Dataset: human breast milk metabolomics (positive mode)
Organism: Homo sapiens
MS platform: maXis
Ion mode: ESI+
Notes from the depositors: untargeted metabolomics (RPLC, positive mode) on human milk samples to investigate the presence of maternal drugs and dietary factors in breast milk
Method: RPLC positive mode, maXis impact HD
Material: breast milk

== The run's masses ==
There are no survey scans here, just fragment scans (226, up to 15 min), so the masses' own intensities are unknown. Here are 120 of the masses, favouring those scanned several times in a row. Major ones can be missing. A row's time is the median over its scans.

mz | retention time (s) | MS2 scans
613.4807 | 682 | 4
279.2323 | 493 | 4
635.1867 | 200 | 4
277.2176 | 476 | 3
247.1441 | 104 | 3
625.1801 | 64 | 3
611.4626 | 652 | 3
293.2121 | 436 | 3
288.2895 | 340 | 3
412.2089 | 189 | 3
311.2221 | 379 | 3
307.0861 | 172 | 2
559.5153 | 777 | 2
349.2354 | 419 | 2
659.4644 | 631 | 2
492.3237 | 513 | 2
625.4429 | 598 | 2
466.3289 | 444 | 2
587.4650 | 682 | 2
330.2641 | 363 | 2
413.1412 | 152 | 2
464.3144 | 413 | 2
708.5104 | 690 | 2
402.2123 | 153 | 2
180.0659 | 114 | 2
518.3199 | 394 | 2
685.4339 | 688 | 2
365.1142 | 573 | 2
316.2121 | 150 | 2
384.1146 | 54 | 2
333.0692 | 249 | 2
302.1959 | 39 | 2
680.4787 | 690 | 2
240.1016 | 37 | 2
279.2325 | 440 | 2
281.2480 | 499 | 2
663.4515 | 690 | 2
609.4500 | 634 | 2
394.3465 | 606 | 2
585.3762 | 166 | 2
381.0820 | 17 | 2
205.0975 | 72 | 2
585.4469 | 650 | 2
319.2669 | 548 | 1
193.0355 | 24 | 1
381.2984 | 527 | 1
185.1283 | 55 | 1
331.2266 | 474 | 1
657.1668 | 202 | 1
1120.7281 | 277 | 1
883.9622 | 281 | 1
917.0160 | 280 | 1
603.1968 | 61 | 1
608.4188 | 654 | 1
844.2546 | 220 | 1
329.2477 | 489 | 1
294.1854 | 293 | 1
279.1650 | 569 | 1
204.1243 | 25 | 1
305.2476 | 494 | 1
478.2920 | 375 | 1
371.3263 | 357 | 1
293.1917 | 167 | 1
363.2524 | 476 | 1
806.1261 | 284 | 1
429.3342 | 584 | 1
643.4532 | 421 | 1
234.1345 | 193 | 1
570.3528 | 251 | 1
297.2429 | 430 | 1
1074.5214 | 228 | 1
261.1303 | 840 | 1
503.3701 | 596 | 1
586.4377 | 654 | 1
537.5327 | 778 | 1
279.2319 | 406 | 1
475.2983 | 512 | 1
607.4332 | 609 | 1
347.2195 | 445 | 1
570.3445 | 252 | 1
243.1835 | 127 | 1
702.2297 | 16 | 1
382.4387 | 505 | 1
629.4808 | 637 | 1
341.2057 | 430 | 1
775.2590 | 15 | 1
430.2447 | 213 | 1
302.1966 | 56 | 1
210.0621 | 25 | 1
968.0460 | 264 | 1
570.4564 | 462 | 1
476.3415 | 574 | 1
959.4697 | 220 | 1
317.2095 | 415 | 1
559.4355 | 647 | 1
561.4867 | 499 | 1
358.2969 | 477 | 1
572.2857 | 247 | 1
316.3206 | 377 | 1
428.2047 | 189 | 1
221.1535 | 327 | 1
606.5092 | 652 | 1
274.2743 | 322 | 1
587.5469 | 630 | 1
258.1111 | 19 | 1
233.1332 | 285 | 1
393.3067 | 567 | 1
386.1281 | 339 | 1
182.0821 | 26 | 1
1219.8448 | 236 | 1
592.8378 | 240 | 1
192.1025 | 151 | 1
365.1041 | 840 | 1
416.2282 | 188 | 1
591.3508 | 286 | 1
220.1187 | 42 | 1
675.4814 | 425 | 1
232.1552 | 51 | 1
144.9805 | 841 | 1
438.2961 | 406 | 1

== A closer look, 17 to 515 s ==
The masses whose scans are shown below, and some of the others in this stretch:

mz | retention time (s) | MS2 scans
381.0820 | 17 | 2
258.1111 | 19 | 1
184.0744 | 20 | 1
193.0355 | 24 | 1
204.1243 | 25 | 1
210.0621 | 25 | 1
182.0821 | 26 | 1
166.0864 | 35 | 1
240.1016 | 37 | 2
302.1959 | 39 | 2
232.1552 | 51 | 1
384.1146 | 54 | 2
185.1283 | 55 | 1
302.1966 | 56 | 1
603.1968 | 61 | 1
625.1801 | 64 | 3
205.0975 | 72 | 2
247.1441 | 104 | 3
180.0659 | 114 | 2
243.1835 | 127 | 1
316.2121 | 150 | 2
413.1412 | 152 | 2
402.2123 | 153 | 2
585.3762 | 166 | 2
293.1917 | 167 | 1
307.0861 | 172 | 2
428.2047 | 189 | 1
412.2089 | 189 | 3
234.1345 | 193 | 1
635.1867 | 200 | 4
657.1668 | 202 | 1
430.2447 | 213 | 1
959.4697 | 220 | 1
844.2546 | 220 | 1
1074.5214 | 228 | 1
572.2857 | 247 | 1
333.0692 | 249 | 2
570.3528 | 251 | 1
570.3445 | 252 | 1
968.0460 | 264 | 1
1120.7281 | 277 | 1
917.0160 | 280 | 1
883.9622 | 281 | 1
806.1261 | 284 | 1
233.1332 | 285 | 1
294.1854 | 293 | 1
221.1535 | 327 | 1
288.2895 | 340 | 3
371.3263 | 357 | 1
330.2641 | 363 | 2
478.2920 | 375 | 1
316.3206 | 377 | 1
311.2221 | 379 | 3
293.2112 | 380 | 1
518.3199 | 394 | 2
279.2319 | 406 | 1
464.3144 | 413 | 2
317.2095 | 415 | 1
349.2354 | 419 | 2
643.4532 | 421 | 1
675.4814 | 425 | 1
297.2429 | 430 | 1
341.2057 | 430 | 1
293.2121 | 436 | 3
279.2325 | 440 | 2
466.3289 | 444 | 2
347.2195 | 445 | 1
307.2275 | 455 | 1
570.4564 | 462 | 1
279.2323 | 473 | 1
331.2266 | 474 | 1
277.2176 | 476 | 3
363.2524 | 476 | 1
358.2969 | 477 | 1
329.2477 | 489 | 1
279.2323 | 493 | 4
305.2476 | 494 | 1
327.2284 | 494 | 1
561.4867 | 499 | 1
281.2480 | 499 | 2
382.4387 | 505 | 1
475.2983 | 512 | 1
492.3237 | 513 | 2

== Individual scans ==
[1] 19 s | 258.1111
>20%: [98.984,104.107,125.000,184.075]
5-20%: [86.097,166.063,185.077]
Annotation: [M+H]+ of Glycero-3-phosphocholine (C8H20NO6P); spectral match. C[N+](C)(C)CCOP(=O)([O-])OCC(O)CO. Compound class: Lipids and lipid-like molecules / Glycerophospholipids.
Annotated peaks: 86.097 C5H12N+; 98.984 H4O4P+; 104.107 C5H14NO+ choline; 125.000 C2H6O4P+; 166.063 C5H13NO3P+ (*P(=O)([O-])OCC[N+](C)(C)C); 184.075 C5H15NO4P+ phosphocholine head group

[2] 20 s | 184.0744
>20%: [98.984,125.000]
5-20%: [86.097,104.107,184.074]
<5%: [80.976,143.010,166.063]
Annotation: Tentative: Phosphocholine (C5H14NO4P, [M+H]+), C[N+](C)(C)CCOP(=O)([O-])O, or a close isomer. Belongs to Organonitrogen compounds.
Annotated peaks: 86.097 C5H12N+ (H3PO4 lost); 98.984 H4O4P+ (C5H11N lost); 104.107 C5H14NO+ (HPO3 lost); 125.000 C2H6O4P+ (C3H9N lost); 166.063 C5H13NO3P+ (H2O lost); 184.074 C5H15NO4P+ precursor

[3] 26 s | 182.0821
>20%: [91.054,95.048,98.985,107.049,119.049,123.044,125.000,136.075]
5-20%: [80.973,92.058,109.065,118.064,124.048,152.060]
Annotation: C9H11NO3, [M+H]+: Tyrosine or an isomer (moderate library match). NC(Cc1ccc(O)cc1)C(=O)O. (Organic acids and derivatives / Carboxylic acids and derivatives).
Annotated peaks: 91.054 C7H7+ (C2H5NO3 lost); 95.048 C6H7O+ (C3H5NO2 lost); 107.049 C7H7O+ (C2H5NO2 lost); 109.065 C7H9O+ (C2H3NO2 lost); 119.049 C8H7O+ (CH5NO2 lost); 123.044 C7H7O2+ (C2H5NO lost); 136.075 C8H10NO+ (CH2O2 lost)

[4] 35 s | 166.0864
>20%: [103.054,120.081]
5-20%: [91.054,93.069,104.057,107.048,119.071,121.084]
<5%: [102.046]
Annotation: Neutral formula C9H11NO2 ([M+H]+); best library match Phenylalanine, SMILES NC(Cc1ccccc1)C(=O)O.
Annotated peaks: 91.054 C7H7+ benzyl/tropylium; 93.069 C7H9+ (*Cc1ccccc1); 103.054 C8H7+ (CH5NO2 lost); 120.081 C8H10N+ phenylalanine immonium

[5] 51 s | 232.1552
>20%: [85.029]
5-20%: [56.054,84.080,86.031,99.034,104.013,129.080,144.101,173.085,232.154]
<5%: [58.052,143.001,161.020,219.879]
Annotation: Ion formula C11H22NO4+; adduct and structure open.
Annotated peaks: 84.080 C5H10N+; 85.029 C4H5O2+; 144.101 C7H14NO2+ (C4H8O2 lost); 232.154 C11H22NO4+ precursor

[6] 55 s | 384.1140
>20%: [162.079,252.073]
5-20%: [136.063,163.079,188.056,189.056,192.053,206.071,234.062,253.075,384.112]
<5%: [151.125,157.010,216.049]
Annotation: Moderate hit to S-N6-succinyladenosine, c1nc(NC(CC(=O)O)C(=O)O)c2ncn(C3OC(CO)C(O)C3O)c2n1; C14H17N5O8 as [M+H]+. The formula is firmer than the structure.
Annotated peaks: 136.063 C5H6N5+; 162.079 C7H8N5+; 192.053 C7H6N5O2+; 206.071 C13H8N3+; 252.073 C9H10N5O4+; 384.112 C14H18N5O8+ precursor

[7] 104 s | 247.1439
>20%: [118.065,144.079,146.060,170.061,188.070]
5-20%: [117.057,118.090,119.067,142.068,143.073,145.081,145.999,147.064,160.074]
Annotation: Ion formula C14H19N2O2+; adduct and structure open. Class: Carboxylic acids and derivatives.
Annotated peaks: 118.065 C8H8N+; 144.079 C10H10N+; 146.060 C9H8NO+; 170.061 C11H8NO+; 188.070 C11H10NO2+ (C3H9N lost)

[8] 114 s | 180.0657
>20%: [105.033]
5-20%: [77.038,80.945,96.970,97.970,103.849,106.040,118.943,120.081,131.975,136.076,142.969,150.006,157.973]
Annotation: Ion formula C9H10NO3+; adduct and structure open.
Annotated peaks: 77.038 C6H5+; 105.033 C7H5O+ (C2H5NO2 lost); 136.076 C8H10NO+ (CO2 lost)

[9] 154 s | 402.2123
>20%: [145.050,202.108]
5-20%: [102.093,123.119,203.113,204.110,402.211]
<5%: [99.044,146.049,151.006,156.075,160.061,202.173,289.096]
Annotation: Ion C19H32NO8+, likely [M+H]+ of C19H31NO8; structure open.
Candidates for C19H31NO8 [M+H]+, with the chance of each: CC1(C)CC(OC(=O)CCC(=O)O)CC(C)(C)N1CCOC(=O)CCC(=O)O (in silico) 0.22; something else 0.78
Annotated peaks: 99.044 C5H7O2+; 102.093 C5H12NO+; 145.050 C6H9O4+; 202.108 C9H16NO4+; 402.211 C19H32NO8+ precursor

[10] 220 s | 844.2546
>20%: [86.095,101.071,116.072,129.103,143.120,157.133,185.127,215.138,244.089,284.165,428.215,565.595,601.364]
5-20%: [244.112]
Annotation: Low-mass fragments fit 116.072 C5H10NO2+, 101.071 C4H9N2O+, 86.095 C5H12N+.

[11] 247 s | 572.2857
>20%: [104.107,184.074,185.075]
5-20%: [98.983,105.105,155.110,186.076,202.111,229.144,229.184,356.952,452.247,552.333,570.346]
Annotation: Low-mass fragments fit 104.107 C5H14NO+.

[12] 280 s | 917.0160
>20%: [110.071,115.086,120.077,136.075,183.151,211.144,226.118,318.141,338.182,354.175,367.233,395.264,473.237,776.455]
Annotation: Low-mass fragments fit 115.086 C5H11N2O+.

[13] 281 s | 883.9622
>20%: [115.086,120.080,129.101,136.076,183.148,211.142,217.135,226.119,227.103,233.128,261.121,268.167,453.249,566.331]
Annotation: Low-mass fragments fit 115.086 C5H11N2O+.

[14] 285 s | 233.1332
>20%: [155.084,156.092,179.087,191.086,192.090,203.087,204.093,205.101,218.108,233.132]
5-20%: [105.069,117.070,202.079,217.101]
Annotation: Ion formula C18H17+; adduct and structure open. Class: Dibenzocycloheptenes.
Annotated peaks: 105.069 C8H9+; 117.070 C9H9+; 179.087 C14H11+ (C4H6 lost); 191.086 C15H11+ (C3H6 lost); 203.087 C16H11+ (C2H6 lost); 205.101 C16H13+ (C2H4 lost); 217.101 C17H13+ (CH4 lost); 233.132 C18H17+ precursor

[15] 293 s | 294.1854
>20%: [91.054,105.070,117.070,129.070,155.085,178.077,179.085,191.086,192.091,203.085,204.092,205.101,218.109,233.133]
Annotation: Ion formula C20H24NO+; adduct and structure open. Class: Dibenzocycloheptenes.
Annotated peaks: 91.054 C7H7+; 105.070 C8H9+; 117.070 C9H9+; 129.070 C10H9+; 155.085 C12H11+; 179.085 C14H11+; 191.086 C15H11+; 205.101 C16H13+ (C4H11NO lost); 233.133 C18H17+ (C2H7NO lost)

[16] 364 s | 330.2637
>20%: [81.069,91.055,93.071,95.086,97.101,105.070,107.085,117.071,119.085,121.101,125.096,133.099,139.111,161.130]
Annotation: Ion formula probably C18H36NO4+. This scan alone may not settle the call.
Annotated peaks: 81.069 C6H9+; 91.055 C7H7+; 93.071 C7H9+; 95.086 C7H11+; 97.101 C7H13+; 105.070 C8H9+; 107.085 C8H11+; 117.071 C9H9+; 119.085 C9H11+; 121.101 C9H13+; 125.096 C8H13O+; 139.111 C9H15O+

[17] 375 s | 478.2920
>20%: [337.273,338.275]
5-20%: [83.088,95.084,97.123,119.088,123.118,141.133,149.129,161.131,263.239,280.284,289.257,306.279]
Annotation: Fragments are those of a lysophosphatidylethanolamine. Mass fits LPE 18:2, C23H44NO7P, as [M+H]+.
Annotated peaks: 123.118 C9H15+; 161.131 C12H17+; 263.239 C18H31O+; 306.279 C20H36NO+; 337.273 C21H37O3+

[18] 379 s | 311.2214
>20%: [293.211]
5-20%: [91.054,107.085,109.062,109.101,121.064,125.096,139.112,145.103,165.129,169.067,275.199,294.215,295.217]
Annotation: Ion formula C18H31O4+; adduct and structure open.
Annotated peaks: 91.054 C7H7+; 107.085 C8H11+; 109.101 C8H13+; 121.064 C8H9O+; 125.096 C8H13O+; 139.112 C9H15O+; 145.103 C11H13+; 165.129 C11H17O+; 275.199 C18H27O2+ (2 H2O lost); 293.211 C18H29O3+ (H2O lost)

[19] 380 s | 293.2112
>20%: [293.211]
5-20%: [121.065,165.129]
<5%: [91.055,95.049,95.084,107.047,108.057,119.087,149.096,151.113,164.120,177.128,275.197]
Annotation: Ion formula C18H29O3+; adduct and structure open.
Annotated peaks: 91.055 C7H7+; 95.049 C6H7O+; 95.084 C7H11+; 119.087 C9H11+; 121.065 C8H9O+; 149.096 C10H13O+; 151.113 C10H15O+; 165.129 C11H17O+; 177.128 C12H17O+; 293.211 C18H29O3+ precursor

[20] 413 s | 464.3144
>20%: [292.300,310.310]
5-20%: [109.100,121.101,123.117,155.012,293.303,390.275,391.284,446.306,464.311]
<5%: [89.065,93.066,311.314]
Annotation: Ion C23H47NO6P+, likely [M+H]+ of C23H46NO6P; structure open. Class: Glycerophospholipids.
Candidates for C23H46NO6P [M+H]+, with the chance of each: CCCCCC=CCC=CCCCCCCCCNCCOP(=O)(O)OCC(O)CO (in silico) 0.14; something else 0.86
Annotated peaks: 109.100 C8H13+; 121.101 C9H13+; 123.117 C9H15+; 292.300 C20H38N+; 310.310 C20H40NO+; 390.275 C20H41NO4P+ (C3H6O2 lost); 446.306 C23H45NO5P+ (H2O lost); 464.311 C23H47NO6P+ precursor

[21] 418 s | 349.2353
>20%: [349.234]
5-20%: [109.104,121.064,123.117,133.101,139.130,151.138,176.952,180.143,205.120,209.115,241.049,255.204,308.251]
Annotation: Low-mass fragments fit 123.117 C9H15+.

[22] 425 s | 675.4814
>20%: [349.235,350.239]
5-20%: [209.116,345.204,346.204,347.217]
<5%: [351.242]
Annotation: Ion formula probably C38H68NaO8+.
Annotated peaks: 347.217 C19H32NaO4+

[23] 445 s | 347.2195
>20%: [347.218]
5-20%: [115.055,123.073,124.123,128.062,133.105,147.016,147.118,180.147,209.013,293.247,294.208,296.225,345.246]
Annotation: Ion formula probably C19H32NaO4+. This ion alone may not settle the call.

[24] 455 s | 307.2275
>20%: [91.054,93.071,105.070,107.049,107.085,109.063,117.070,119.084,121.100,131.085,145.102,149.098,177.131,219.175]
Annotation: Ion formula C19H31O3+; adduct and structure open.
Annotated peaks: 91.054 C7H7+; 93.071 C7H9+; 105.070 C8H9+; 107.049 C7H7O+; 107.085 C8H11+; 117.070 C9H9+; 119.084 C9H11+; 121.100 C9H13+; 131.085 C10H11+; 145.102 C11H13+; 149.098 C10H13O+; 219.175 C15H23O+ (C4H8O2 lost)

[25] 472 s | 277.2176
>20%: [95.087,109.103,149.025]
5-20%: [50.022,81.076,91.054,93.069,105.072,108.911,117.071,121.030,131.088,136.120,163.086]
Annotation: Ion formula probably C18H29O2+. Some main peaks are unassigned, so the spectrum may be mixed.

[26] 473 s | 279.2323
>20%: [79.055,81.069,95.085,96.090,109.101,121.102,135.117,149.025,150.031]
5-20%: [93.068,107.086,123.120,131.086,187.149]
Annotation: Ion formula C18H31O2+; adduct and structure open.
Annotated peaks: 79.055 C6H7+; 81.069 C6H9+; 95.085 C7H11+; 107.086 C8H11+; 109.101 C8H13+; 121.102 C9H13+; 131.086 C10H11+; 135.117 C10H15+

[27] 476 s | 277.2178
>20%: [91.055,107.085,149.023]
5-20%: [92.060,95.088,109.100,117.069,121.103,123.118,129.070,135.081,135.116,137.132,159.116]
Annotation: Ion formula probably C18H29O2+.

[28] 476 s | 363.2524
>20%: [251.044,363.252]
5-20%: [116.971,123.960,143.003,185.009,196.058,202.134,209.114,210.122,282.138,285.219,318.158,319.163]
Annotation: Ion formula probably C20H36NaO4+. This ion alone may not settle the call. Some main peaks are unassigned, so the spectrum may be mixed.

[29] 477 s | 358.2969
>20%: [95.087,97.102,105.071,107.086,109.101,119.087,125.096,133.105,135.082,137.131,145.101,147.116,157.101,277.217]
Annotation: Ion formula probably C20H40NO4+.
Annotated peaks: 95.087 C7H11+; 97.102 C7H13+; 105.071 C8H9+; 107.086 C8H11+; 109.101 C8H13+; 119.087 C9H11+; 125.096 C8H13O+; 135.082 C9H11O+; 145.101 C11H13+; 147.116 C11H15+; 157.101 C12H13+; 277.217 C18H29O2+

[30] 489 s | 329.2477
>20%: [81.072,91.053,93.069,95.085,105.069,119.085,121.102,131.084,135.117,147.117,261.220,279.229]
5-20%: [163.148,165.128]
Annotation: Ion formula C22H33O2+; adduct and structure open.
Annotated peaks: 91.053 C7H7+; 93.069 C7H9+; 95.085 C7H11+; 105.069 C8H9+; 119.085 C9H11+; 121.102 C9H13+; 135.117 C10H15+; 147.117 C11H15+; 163.148 C12H19+; 165.128 C11H17O+; 261.220 C18H29O+ (C4H4O lost)

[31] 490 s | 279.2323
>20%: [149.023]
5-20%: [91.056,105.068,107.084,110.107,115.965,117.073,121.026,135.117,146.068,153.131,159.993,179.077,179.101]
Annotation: Ion formula probably C18H31O2+. Some main peaks are unassigned, so the spectrum may be mixed.

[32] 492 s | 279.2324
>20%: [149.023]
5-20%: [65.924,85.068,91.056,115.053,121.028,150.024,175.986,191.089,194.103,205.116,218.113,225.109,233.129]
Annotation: Ion formula probably C18H31O2+. This scan alone may not settle the call. Some main peaks are unassigned, so the spectrum may be mixed.

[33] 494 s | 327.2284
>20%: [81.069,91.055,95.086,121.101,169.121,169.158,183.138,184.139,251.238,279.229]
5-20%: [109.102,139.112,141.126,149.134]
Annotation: Probably FA 20:4, C20H32O2, as [M+Na]+. This ion alone may not settle the call.
Annotated peaks: 91.055 C7H7+; 95.086 C7H11+; 109.102 C8H13+; 139.112 C9H15O+; 141.126 C9H17O+; 149.134 C11H17+; 169.121 C8H18NaO2+; 169.158 C11H21O+; 251.238 C17H31O+ (C3HNaO lost)

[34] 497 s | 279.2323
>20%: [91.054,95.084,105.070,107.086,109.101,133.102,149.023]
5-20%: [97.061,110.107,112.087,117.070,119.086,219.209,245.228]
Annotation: Ion formula probably C18H31O2+.
Annotated peaks: 91.054 C7H7+; 95.084 C7H11+; 105.070 C8H9+; 107.086 C8H11+; 109.101 C8H13+; 117.070 C9H9+; 119.086 C9H11+; 133.102 C10H13+; 219.209 C16H27+ (C2H4O2 lost)

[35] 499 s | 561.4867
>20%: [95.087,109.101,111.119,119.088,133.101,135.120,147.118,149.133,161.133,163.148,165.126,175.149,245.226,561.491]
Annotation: Ion formula probably C36H65O4+. This ion alone may not settle the call.
Annotated peaks: 95.087 C7H11+; 109.101 C8H13+; 133.101 C10H13+; 147.118 C11H15+; 149.133 C11H17+; 161.133 C12H17+; 163.148 C12H19+; 165.126 C11H17O+; 175.149 C13H19+; 245.226 C18H29+; 561.491 C36H65O4+ precursor

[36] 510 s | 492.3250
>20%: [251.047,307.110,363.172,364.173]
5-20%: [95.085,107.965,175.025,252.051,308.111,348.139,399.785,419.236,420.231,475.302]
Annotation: Tentatively bis(2,4-ditert-butylphenyl) hydrogen phosphate, CC(C)(C)c1ccc(OP(=O)(O)Oc2ccc(C(C)(C)C)cc2C(C)(C)C)c(C(C)(C)C)c1 (C28H43O4P, [M+NH4]+). This scan alone may not settle the call.
Candidates for C28H43O4P [M+NH4]+, with the chance of each: bis(2,4-ditert-butylphenyl) hydrogen phosphate, CC(C)(C)c1ccc(OP(=O)(O)Oc2ccc(C(C)(C)C)cc2C(C)(C)C)c(C(C)(C)C)c1 0.59; bis(2,6-ditert-butylphenyl) hydrogen phosphate, CC(C)(C)c1cccc(C(C)(C)C)c1OP(=O)(O)Oc1c(C(C)(C)C)cccc1C(C)(C)C 0.03; bis(3,5-ditert-butylphenyl) hydrogen phosphate, CC(C)(C)c1cc(OP(=O)(O)Oc2cc(C(C)(C)C)cc(C(C)(C)C)c2)cc(C(C)(C)C)c1 0.03; something else 0.35
Annotated peaks: 95.085 C7H11+; 251.047 C12H12O4P+; 307.110 C16H20O4P+; 363.172 C20H28O4P+; 419.236 C24H36O4P+ (C4H11N lost); 420.231 C23H35NO4P+ (C5H12 lost); 475.302 C28H44O4P+ (NH3 lost)

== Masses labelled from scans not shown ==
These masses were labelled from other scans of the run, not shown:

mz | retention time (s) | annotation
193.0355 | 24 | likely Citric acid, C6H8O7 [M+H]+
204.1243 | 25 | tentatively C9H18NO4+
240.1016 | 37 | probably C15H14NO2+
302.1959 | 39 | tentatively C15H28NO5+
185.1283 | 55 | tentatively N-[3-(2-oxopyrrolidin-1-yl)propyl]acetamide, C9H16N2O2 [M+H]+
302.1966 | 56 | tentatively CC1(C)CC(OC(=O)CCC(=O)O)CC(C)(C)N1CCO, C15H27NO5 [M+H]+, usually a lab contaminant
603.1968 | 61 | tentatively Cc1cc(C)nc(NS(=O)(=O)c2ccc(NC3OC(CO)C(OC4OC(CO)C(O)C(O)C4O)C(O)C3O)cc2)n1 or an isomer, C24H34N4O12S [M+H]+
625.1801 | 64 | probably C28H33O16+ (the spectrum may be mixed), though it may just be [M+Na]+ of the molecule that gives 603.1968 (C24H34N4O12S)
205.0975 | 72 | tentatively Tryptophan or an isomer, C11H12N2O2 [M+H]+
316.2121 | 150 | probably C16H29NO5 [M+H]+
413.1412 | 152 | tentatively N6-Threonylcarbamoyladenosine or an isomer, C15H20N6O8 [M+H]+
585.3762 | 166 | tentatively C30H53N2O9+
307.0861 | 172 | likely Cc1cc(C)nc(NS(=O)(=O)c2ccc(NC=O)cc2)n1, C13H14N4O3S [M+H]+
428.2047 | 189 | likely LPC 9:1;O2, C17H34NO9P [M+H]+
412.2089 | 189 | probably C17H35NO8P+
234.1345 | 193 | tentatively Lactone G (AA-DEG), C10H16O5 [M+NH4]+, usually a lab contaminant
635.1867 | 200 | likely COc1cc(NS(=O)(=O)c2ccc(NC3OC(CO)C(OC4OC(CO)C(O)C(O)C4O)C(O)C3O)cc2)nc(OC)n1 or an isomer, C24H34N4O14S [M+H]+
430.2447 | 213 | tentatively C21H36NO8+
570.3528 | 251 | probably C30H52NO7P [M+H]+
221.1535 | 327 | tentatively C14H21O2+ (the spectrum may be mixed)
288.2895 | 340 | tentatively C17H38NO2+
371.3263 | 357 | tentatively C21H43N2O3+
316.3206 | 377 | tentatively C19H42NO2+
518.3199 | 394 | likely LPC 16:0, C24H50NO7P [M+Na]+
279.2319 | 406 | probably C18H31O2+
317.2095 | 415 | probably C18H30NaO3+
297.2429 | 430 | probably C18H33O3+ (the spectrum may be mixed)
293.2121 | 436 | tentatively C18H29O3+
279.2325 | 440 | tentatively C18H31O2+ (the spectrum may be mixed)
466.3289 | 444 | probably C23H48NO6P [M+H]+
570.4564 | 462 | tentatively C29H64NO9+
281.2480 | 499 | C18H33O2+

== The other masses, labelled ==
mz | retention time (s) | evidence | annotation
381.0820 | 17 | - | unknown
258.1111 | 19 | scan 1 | putatively Glycero-3-phosphocholine, C8H20NO6P [M+H]+
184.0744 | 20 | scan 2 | tentatively Phosphocholine or an isomer, C5H14NO4P [M+H]+
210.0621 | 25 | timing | probably [M+NH4]+ of the molecule that gives 193.0355 (likely Citric acid)
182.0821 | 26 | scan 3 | tentatively Tyrosine or an isomer, C9H11NO3 [M+H]+
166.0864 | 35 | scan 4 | putatively Phenylalanine, C9H11NO2 [M+H]+
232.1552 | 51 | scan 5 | C11H22NO4+
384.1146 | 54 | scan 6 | tentatively S-N6-succinyladenosine or an isomer, C14H17N5O8 [M+H]+
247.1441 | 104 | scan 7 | C14H19N2O2+
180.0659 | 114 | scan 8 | C9H10NO3+
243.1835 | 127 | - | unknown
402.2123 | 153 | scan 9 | probably C19H31NO8 [M+H]+
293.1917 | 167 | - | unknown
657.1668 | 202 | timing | probably [M+Na]+ of the molecule that gives 635.1867 (C24H34N4O14S)
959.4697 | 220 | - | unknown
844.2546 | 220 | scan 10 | unknown
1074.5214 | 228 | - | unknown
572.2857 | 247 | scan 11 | unknown
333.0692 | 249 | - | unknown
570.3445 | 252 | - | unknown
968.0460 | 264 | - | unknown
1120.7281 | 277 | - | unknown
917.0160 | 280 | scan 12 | unknown
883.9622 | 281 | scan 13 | unknown
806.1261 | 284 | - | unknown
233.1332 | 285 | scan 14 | C18H17+
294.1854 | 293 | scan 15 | C20H24NO+
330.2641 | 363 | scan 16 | tentatively C18H36NO4+
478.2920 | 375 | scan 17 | LPE 18:2, C23H44NO7P [M+H]+
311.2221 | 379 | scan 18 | C18H31O4+
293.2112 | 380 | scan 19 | C18H29O3+
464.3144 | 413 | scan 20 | probably C23H46NO6P [M+H]+
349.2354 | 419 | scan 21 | unknown
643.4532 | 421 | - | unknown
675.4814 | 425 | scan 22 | tentatively C38H68NaO8+
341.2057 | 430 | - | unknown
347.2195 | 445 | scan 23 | tentatively C19H32NaO4+
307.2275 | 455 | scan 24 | C19H31O3+
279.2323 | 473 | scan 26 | C18H31O2+
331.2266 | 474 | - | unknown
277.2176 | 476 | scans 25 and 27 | tentatively C18H29O2+ (the spectrum may be mixed)
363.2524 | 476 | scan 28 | tentatively C20H36NaO4+ (the spectrum may be mixed)
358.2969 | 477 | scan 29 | tentatively C20H40NO4+
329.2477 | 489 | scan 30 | C22H33O2+
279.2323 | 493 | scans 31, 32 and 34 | tentatively C18H31O2+ (the spectrum may be mixed)
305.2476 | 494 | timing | probably [M+H]+ of the molecule that gives 327.2284 (likely FA 20:4)
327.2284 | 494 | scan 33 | likely FA 20:4, C20H32O2 [M+Na]+
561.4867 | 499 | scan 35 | tentatively C36H65O4+
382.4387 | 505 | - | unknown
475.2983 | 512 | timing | probably [M+H]+ of the molecule that gives 492.3237 (C28H43O4P), usually a lab contaminant
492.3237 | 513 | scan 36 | tentatively bis(2,4-ditert-butylphenyl) hydrogen phosphate, C28H43O4P [M+NH4]+, usually a lab contaminant

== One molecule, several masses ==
- At 24 s, 2 masses probably come from one molecule, likely Citric acid (C6H8O7): 193.0355 [M+H]+ and 210.0621 [M+NH4]+.
- At 200 s, 2 masses probably come from one molecule, likely COc1cc(NS(=O)(=O)c2ccc(NC3OC(CO)C(OC4OC(CO)C(O)C(O)C4O)C(O)C3O)cc2)nc(OC)n1 or an isomer (C24H34N4O14S): 635.1867 [M+H]+ and 657.1668 [M+Na]+.
- At 494 s, 2 masses probably come from one molecule, likely FA 20:4 (C20H32O2): 327.2284 [M+Na]+ and 305.2476 [M+H]+.
- At 513 s, 2 masses probably come from one molecule, tentatively bis(2,4-ditert-butylphenyl) hydrogen phosphate (C28H43O4P), usually a lab contaminant: 492.3237 [M+NH4]+ and 475.2983 [M+H]+.